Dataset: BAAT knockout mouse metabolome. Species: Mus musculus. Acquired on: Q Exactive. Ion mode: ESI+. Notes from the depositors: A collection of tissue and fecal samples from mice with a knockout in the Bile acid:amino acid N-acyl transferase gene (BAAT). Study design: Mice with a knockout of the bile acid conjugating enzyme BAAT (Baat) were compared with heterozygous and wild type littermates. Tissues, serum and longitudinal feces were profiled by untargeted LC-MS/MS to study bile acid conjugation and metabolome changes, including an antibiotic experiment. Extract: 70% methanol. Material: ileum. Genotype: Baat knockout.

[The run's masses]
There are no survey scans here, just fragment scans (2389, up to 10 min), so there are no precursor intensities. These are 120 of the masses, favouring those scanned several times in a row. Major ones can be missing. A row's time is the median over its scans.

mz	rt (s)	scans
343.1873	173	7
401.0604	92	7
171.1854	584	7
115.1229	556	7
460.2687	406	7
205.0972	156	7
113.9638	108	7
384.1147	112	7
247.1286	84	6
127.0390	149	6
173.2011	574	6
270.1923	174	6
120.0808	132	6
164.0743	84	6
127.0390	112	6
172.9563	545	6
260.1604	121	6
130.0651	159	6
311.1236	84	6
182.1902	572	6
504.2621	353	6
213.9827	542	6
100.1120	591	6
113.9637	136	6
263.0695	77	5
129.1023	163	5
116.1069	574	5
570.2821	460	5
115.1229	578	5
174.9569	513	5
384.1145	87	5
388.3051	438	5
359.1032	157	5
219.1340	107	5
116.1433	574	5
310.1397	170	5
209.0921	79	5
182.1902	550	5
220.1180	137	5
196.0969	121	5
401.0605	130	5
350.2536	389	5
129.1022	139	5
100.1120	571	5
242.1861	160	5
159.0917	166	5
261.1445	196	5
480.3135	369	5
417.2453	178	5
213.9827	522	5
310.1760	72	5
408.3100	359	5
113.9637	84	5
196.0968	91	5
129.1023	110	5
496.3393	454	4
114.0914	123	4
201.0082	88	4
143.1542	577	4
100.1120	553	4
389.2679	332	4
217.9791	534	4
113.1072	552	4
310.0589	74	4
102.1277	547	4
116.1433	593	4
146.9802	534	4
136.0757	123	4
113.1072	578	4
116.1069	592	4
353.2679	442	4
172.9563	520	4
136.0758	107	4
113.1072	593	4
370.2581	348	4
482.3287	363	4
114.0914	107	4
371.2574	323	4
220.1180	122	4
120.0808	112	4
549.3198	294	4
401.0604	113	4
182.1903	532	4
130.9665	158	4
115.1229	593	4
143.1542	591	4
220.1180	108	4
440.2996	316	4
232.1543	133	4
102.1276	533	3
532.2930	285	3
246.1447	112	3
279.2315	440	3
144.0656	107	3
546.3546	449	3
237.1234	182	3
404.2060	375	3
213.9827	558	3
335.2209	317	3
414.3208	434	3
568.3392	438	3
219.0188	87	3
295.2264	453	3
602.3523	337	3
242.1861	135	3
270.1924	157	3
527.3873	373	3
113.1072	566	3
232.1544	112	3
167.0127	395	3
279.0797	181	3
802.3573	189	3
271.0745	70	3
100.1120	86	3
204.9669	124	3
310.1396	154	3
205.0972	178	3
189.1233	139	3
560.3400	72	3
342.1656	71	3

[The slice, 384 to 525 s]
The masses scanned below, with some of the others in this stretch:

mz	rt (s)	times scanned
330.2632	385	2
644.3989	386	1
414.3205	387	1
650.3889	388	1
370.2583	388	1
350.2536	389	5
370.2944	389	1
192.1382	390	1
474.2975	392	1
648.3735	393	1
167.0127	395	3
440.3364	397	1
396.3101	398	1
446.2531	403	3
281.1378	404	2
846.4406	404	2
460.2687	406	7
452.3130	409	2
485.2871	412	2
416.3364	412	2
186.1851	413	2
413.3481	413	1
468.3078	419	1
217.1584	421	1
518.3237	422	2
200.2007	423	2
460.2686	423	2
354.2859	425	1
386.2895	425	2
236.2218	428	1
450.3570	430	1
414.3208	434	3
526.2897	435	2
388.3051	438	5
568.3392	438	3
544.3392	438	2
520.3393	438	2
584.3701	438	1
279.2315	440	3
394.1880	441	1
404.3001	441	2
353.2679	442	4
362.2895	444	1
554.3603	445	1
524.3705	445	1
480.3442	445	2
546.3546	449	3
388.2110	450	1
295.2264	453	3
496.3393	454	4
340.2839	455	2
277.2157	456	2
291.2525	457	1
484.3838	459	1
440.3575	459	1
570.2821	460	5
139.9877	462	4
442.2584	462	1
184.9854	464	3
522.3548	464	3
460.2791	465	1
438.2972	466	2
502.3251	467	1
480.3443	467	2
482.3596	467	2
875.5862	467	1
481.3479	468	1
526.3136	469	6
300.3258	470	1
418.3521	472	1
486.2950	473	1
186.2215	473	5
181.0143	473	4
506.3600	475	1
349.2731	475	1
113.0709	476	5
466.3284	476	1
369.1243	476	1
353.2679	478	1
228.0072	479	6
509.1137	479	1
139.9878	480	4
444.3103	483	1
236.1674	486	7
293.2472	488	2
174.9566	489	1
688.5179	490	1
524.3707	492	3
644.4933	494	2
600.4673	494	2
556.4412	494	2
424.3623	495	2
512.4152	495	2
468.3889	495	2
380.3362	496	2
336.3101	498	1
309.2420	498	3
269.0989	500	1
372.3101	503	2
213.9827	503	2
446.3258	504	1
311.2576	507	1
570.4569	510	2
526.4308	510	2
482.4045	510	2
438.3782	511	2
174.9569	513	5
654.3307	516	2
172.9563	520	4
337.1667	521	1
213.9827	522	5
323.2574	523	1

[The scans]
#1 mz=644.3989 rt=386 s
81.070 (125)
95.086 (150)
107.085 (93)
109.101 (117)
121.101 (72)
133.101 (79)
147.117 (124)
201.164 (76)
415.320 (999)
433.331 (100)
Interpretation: Likely formula C33H54O11 ([M+NH4]+, ion C33H58NO11+). Likely class: Steroids and steroid derivatives.

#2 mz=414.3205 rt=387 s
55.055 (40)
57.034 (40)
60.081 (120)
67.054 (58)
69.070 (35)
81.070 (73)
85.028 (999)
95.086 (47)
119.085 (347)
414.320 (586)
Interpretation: Lipid: CAR 16:1;O (C23H43NO5, [M+H]+).

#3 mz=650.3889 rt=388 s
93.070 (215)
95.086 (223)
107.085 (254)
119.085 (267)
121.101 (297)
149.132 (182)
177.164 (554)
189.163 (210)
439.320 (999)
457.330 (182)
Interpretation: Likely formula C35H52O10 ([M+NH4]+, ion C35H56NO10+).

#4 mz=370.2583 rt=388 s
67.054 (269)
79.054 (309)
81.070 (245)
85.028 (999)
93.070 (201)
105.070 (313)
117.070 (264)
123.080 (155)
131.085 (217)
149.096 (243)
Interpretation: Lipid: CAR 13:2;O (C20H35NO5, [M+H]+). Only the carbons, unsaturation and extra oxygens of the chain are known.

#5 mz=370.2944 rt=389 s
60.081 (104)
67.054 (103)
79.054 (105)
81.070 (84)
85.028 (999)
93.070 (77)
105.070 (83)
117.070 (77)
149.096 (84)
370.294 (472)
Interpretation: acylcarnitine; CAR 14:1; C21H39NO4; [M+H]+.

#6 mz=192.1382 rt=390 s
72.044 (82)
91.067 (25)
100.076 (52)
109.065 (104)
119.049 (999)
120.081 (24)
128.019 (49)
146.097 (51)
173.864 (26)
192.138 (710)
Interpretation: Composition C12H18NO+; not identified further.

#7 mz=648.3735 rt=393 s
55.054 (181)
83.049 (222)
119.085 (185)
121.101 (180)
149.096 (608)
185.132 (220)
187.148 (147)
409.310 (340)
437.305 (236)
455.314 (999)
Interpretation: Likely formula C35H50O10 ([M+NH4]+, ion C35H54NO10+).

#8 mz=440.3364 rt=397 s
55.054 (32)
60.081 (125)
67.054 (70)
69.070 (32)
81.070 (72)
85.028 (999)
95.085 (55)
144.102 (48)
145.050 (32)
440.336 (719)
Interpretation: Lipid: CAR 18:2;O (C25H45NO5, [M+H]+).

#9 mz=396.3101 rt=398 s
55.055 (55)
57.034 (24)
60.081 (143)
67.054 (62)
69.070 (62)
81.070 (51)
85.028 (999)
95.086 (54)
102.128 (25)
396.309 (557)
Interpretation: Composition C23H42NO4+; not identified further. Likely class: Fatty Acyls.

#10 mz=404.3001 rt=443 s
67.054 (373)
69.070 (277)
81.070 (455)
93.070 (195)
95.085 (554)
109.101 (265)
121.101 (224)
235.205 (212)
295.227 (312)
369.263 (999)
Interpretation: Level 3: related to the [M+NH4]+ ion of Nephrosteranic acid, CCCCCCCCCCCC1OC(=O)C(C)C1C(=O)O, with +C4H8O2 (+88.0524 Da). Ion C21H42NO6+, neutral C21H38O6. The scaffold is a hypothesis.

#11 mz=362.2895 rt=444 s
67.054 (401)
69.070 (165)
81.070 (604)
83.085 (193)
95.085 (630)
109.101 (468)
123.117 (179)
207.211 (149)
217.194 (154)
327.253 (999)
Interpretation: Likely formula C19H36O5 ([M+NH4]+, ion C19H40NO5+).

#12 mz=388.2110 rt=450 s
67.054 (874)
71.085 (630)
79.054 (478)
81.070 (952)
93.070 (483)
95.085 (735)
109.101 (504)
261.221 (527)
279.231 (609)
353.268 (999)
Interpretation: Low-mass fragments fit 109.101 C8H13+, 95.085 C7H11+, 81.070 C6H9+, 71.085 C5H11+, 67.054 C5H7+.

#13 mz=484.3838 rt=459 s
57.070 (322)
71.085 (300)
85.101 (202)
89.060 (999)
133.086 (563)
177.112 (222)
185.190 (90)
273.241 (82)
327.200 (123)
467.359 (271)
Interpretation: Precursor loses NH3 to 467.359. [M+NH4]+ of C24H50O8; a weak lead is CCCCCCCCCCOCCOCCOCCOCCOCCOCCOCCO or something close to it. Likely class: Organooxygen compounds.

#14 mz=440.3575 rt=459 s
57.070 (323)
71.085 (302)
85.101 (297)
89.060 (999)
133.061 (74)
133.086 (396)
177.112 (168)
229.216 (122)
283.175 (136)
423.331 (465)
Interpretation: Precursor loses NH3 to 423.331. [M+NH4]+ of C22H46O7; a weak lead is CCCCCCCCCCOCCOCCOCCOCCOCCOCCO or something close to it. Likely class: Organooxygen compounds.

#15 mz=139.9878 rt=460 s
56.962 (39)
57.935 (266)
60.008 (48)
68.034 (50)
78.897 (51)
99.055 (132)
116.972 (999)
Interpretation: Likely inorganic or metal-containing ion. A better scan would help confirm this.

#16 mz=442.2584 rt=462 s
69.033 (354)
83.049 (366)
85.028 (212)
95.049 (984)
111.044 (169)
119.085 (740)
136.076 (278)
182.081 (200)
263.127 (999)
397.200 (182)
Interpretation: Precursor loses C2H7N to 397.200. Low-mass fragments fit 136.076 C8H10NO+, 119.085 C9H11+, 95.049 C6H7O+, 83.049 C5H7O+, 69.033 C4H5O+. Ranked ion formulas (unconfirmed): C26H36NO5+ 0.83.

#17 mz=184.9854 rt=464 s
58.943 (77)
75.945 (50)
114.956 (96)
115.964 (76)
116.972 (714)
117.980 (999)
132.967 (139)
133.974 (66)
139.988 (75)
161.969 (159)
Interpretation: Likely inorganic or metal-containing ion.

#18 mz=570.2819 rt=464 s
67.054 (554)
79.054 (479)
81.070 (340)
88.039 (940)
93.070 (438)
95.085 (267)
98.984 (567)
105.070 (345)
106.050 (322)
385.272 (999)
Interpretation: Likely the lipid LPS 22:6 (C28H44NO9P, [M+H]+).

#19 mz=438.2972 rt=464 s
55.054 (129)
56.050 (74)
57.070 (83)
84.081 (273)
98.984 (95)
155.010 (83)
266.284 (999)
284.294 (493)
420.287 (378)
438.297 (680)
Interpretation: Tentative: LPE O-16:1 (C21H44NO6P, [M+H]+).

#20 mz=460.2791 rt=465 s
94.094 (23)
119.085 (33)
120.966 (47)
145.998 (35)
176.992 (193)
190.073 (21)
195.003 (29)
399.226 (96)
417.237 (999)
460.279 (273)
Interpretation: Comes out with scan 19, and the two masses fit one molecule, C21H44NO6P, as [M+H]+ there and [M+Na]+ here. A weak lead: LPE O-16:1, C21H44NO6P, [M+Na]+.

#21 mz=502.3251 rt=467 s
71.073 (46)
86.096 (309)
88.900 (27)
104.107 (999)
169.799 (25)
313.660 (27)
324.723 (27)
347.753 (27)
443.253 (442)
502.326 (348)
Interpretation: Precursor loses C3H9N to 443.253. Likely formula C24H50NO6P ([M+Na]+, ion C24H50NNaO6P+). Likely class: Glycerophospholipids.

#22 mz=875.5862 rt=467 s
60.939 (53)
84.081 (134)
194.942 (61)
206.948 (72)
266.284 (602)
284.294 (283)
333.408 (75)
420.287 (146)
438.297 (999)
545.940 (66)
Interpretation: Comes out with scan 19, and the two masses fit one molecule, C21H44NO6P, as [M+H]+ there and [2M+H]+ here. Likely the lipid LPE O-16:1 (C21H44NO6P, [2M+H]+). Another ion of the same compound would help confirm this.

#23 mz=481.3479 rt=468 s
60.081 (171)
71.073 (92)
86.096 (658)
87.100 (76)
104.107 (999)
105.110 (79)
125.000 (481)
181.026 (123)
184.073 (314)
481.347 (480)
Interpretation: Low-mass fragments fit 104.107 C5H14NO+, 86.096 C5H12N+, 60.081 C3H10N+.

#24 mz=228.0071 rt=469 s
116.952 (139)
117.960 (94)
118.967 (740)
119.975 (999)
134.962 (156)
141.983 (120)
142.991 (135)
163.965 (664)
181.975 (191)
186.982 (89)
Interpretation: Likely inorganic or metal-containing ion.

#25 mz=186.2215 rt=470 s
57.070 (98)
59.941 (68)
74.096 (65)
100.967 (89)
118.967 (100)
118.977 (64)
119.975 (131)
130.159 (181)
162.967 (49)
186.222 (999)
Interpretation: Precursor loses C4H8 to 130.159. Composition C12H28N+; not identified further.

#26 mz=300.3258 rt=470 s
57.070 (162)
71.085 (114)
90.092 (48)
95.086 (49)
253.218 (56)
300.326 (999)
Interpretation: Likely formula C19H41NO ([M+H]+, ion C19H42NO+).
Possible structures for C19H41NO [M+H]+ (probability):
N-(17-methyloctadecyl)hydroxylamine, CC(C)CCCCCCCCCCCCCCCCNO, p=0.11
not listed, p=0.89

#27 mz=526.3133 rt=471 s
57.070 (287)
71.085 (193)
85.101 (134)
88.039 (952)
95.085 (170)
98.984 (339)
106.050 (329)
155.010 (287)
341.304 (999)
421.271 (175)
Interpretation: A weak lead: LPS 18:0, C24H48NO9P, [M+H]+.

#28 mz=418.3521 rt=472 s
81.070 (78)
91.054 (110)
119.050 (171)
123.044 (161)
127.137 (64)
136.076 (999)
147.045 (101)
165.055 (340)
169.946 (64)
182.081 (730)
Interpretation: Low-mass fragments fit 136.076 C8H10NO+, 123.044 C7H7O2+, 91.054 C7H7+, 81.070 C6H9+.

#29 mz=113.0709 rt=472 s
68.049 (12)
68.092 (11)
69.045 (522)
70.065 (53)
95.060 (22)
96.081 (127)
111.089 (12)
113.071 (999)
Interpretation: Precursor loses HNCO to 70.065. [M+H]+ of C5H8N2O, probably OCCn1ccnc1. Likely class: Azoles.
Possible structures for C5H8N2O [M+H]+ (probability):
OCCn1ccnc1, p=0.75
not listed, p=0.25

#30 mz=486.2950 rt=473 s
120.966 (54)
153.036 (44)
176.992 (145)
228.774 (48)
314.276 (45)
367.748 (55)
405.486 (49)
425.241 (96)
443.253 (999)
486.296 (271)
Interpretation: Likely the lipid LPE O-18:2 (C23H46NO6P, [M+Na]+).

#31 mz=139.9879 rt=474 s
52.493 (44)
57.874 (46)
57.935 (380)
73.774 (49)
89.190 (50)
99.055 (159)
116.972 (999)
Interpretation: Likely inorganic or metal-containing ion.

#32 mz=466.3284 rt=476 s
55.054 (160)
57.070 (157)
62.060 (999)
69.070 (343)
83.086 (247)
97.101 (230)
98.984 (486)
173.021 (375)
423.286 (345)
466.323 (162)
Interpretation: Likely formula C23H48NO6P ([M+H]+, ion C23H49NO6P+). Likely class: Glycerophospholipids.

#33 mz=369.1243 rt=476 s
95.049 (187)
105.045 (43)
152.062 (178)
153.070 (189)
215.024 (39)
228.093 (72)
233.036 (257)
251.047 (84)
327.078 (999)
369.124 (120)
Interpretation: Precursor loses C3H6 to 327.078. [M+H]+ of C21H21O4P; a weak lead is diphenyl (4-propan-2-ylphenyl) phosphate, CC(C)c1ccc(OP(=O)(Oc2ccccc2)Oc2ccccc2)cc1 or something close to it. Likely class: Organic phosphoric acids and derivatives.

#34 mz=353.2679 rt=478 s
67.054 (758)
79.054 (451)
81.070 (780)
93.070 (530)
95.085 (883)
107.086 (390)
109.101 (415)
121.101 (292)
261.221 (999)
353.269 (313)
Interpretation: A weak lead: MG 18:3, C21H36O4, [M+H]+.

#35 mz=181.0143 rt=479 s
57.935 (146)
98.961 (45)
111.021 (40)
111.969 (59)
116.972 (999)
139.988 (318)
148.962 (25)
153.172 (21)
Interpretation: Likely inorganic or metal-containing ion.

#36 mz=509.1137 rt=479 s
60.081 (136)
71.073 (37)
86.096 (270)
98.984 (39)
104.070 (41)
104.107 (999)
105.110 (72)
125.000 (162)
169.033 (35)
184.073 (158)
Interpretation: Low-mass fragments fit 104.107 C5H14NO+, 86.096 C5H12N+, 60.081 C3H10N+.

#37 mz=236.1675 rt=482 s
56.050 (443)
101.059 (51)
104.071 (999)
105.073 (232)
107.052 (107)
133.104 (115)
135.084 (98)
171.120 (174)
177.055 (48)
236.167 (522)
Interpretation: Low-mass fragments fit 104.071 C4H10NO2+. Ranked ion formulas (unconfirmed): C11H26NO2S+ 0.82. If right, neutral C11H25NO2S, [M+H]+.

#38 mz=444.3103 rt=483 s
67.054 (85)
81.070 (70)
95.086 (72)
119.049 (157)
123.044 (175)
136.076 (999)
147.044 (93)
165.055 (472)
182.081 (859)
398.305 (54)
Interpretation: A weak lead: FA 18:2 amide of tyrosine, C27H41NO4, [M+H]+.

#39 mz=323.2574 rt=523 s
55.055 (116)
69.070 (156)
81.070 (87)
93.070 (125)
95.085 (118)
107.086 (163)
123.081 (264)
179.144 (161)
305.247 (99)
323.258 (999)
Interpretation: Precursor loses H2O to 305.247. Likely formula C20H34O3 ([M+H]+, ion C20H35O3+). Likely class: Hydroxy acids and derivatives.
Possible structures for C20H34O3 [M+H]+ (probability):
CCCCCc1oc(CCCCCCCCC(=O)O)c(C)c1C, p=0.50
CCCc1oc(CCCCCCCCCCC(=O)O)c(C)c1C, p=0.10
7-(5-heptyl-3,4-dimethylfuran-2-yl)heptanoic acid, CCCCCCCc1oc(CCCCCCC(=O)O)c(C)c1C, p=0.07
9-(5-hexyl-3-methylfuran-2-yl)nonanoic acid, CCCCCCc1cc(C)c(CCCCCCCCC(=O)O)o1, p=0.07
13-(5-propylfuran-2-yl)tridecanoic acid, CCCc1ccc(CCCCCCCCCCCCC(=O)O)o1, p=0.03
not listed, p=0.23

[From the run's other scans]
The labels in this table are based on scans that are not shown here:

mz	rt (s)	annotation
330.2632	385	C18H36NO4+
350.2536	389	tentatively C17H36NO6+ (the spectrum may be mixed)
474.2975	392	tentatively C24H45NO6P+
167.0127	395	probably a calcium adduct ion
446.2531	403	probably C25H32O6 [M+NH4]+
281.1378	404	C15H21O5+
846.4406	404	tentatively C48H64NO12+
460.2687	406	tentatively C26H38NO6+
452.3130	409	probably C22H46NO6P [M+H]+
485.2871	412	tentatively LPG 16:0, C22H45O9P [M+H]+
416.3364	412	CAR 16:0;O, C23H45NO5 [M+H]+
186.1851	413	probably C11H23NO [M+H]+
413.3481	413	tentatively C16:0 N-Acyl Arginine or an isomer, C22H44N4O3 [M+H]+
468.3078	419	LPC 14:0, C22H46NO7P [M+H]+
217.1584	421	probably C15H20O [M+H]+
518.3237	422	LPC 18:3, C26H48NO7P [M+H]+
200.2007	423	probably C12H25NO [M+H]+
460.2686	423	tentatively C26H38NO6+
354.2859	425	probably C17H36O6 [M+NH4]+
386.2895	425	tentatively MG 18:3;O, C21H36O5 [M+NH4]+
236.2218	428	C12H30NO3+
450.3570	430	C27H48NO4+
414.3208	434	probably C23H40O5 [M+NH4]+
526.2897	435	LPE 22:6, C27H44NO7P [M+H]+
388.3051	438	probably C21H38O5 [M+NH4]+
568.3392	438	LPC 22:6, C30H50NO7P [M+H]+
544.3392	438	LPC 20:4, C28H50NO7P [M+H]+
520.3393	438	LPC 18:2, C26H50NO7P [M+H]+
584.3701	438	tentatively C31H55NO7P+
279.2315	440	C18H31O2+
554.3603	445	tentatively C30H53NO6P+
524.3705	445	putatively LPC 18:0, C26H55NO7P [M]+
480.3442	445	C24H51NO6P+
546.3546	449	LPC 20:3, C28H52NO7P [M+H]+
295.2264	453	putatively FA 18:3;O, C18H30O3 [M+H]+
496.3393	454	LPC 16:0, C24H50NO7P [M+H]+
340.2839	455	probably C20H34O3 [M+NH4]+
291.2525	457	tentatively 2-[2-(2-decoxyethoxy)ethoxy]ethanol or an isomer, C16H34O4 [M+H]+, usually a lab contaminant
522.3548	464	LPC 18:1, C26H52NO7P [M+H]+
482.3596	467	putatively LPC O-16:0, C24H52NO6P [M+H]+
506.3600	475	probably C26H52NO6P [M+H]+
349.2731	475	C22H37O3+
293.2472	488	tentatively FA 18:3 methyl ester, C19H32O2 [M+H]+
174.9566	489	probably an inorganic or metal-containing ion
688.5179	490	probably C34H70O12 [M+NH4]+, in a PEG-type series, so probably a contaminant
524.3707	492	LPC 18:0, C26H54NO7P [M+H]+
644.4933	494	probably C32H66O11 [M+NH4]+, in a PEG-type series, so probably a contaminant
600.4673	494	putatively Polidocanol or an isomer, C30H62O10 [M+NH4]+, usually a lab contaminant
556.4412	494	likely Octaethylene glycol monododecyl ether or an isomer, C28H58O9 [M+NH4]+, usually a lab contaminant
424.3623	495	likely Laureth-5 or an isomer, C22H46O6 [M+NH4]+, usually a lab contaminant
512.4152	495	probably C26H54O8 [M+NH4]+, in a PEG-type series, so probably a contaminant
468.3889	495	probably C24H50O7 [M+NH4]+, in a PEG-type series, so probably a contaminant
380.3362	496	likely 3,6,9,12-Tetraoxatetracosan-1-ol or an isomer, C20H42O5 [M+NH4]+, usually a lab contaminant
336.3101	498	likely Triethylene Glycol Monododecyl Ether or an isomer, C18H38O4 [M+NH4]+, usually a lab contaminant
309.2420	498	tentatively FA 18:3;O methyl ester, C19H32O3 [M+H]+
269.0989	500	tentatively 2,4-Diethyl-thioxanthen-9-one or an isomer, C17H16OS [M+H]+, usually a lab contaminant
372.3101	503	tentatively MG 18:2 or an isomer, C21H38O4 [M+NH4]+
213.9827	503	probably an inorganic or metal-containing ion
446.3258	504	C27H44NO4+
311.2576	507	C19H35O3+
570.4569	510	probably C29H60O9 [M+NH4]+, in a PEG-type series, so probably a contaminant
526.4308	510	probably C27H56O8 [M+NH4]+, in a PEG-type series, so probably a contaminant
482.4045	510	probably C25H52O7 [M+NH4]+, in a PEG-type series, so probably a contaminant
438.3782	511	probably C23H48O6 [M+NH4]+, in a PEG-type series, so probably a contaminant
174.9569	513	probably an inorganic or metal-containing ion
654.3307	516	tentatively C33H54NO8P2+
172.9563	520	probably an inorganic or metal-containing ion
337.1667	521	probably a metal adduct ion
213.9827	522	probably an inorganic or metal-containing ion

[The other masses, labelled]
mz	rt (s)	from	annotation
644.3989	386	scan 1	probably C33H54O11 [M+NH4]+
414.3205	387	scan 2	CAR 16:1;O, C23H43NO5 [M+H]+
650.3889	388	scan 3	probably C35H52O10 [M+NH4]+
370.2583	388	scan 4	CAR 13:2;O, C20H35NO5 [M+H]+
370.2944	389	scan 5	CAR 14:1, C21H39NO4 [M+H]+
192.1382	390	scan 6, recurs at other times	C12H18NO+ (perhaps background, or a peak's tail)
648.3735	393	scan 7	probably C35H50O10 [M+NH4]+
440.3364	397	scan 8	CAR 18:2;O, C25H45NO5 [M+H]+
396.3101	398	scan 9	C23H42NO4+
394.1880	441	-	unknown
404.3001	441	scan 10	probably C21H38O6 [M+NH4]+
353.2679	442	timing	probably [M+H-H2O]+ of the molecule that gives 388.3051 (C21H38O5)
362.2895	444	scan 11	probably C19H36O5 [M+NH4]+
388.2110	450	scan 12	unknown
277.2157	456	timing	probably [M+H-H2O]+ of the molecule that gives 295.2264 (putatively FA 18:3;O)
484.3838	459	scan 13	tentatively CCCCCCCCCCOCCOCCOCCOCCOCCOCCOCCO or an isomer, C24H50O8 [M+NH4]+, usually a lab contaminant
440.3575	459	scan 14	tentatively CCCCCCCCCCOCCOCCOCCOCCOCCOCCO or an isomer, C22H46O7 [M+NH4]+, usually a lab contaminant
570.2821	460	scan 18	likely LPS 22:6, C28H44NO9P [M+H]+
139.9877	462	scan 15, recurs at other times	probably an inorganic or metal-containing ion (perhaps background, or a peak's tail)
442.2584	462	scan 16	unknown
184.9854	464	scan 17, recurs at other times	probably an inorganic or metal-containing ion (perhaps background, or a peak's tail)
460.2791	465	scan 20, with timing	probably [M+Na]+ of the molecule that gives 875.5862 (likely LPE O-16:1)
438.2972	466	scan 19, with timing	probably [M+H]+ of the molecule that gives 875.5862 (likely LPE O-16:1)
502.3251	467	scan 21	probably C24H50NO6P [M+Na]+
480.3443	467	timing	probably [M+H]+ of the molecule that gives 502.3251 (C24H50NO6P)
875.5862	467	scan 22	likely LPE O-16:1, C21H44NO6P [2M+H]+
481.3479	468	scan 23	unknown
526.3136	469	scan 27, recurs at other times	tentatively LPS 18:0, C24H48NO9P [M+H]+ (perhaps background, or a peak's tail)
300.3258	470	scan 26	probably C19H41NO [M+H]+
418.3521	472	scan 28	unknown
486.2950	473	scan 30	likely LPE O-18:2, C23H46NO6P [M+Na]+
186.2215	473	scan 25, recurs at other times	probably C12H28N+ (perhaps background, or a peak's tail)
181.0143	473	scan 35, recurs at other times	probably an inorganic or metal-containing ion (perhaps background, or a peak's tail)
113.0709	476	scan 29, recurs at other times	likely OCCn1ccnc1, C5H8N2O [M+H]+ (perhaps background, or a peak's tail)
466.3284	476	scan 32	probably C23H48NO6P [M+H]+
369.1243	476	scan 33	tentatively diphenyl (4-propan-2-ylphenyl) phosphate or an isomer, C21H21O4P [M+H]+, usually a lab contaminant
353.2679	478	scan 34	tentatively MG 18:3, C21H36O4 [M+H]+
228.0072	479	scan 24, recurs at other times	probably an inorganic or metal-containing ion (perhaps background, or a peak's tail)
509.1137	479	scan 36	unknown
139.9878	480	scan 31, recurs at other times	probably an inorganic or metal-containing ion (perhaps background, or a peak's tail)
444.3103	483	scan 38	tentatively FA 18:2 amide of tyrosine, C27H41NO4 [M+H]+
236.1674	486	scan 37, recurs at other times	unknown (perhaps background, or a peak's tail)
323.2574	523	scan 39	probably C20H34O3 [M+H]+

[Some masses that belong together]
- At 438 s, 2 masses probably come from one molecule, C21H38O5: 388.3051 [M+NH4]+ and 353.2679 [M+H-H2O]+.
- At 453 s, 2 masses probably come from one molecule, putatively FA 18:3;O (C18H30O3): 295.2264 [M+H]+ and 277.2157 [M+H-H2O]+.
- At 467 s, 2 masses probably come from one molecule, C24H50NO6P: 502.3251 [M+Na]+ and 480.3443 [M+H]+.
- At 467 s, 3 masses probably come from one molecule, likely LPE O-16:1 (C21H44NO6P): 875.5862 [2M+H]+, 438.2972 [M+H]+ and 460.2791 [M+Na]+.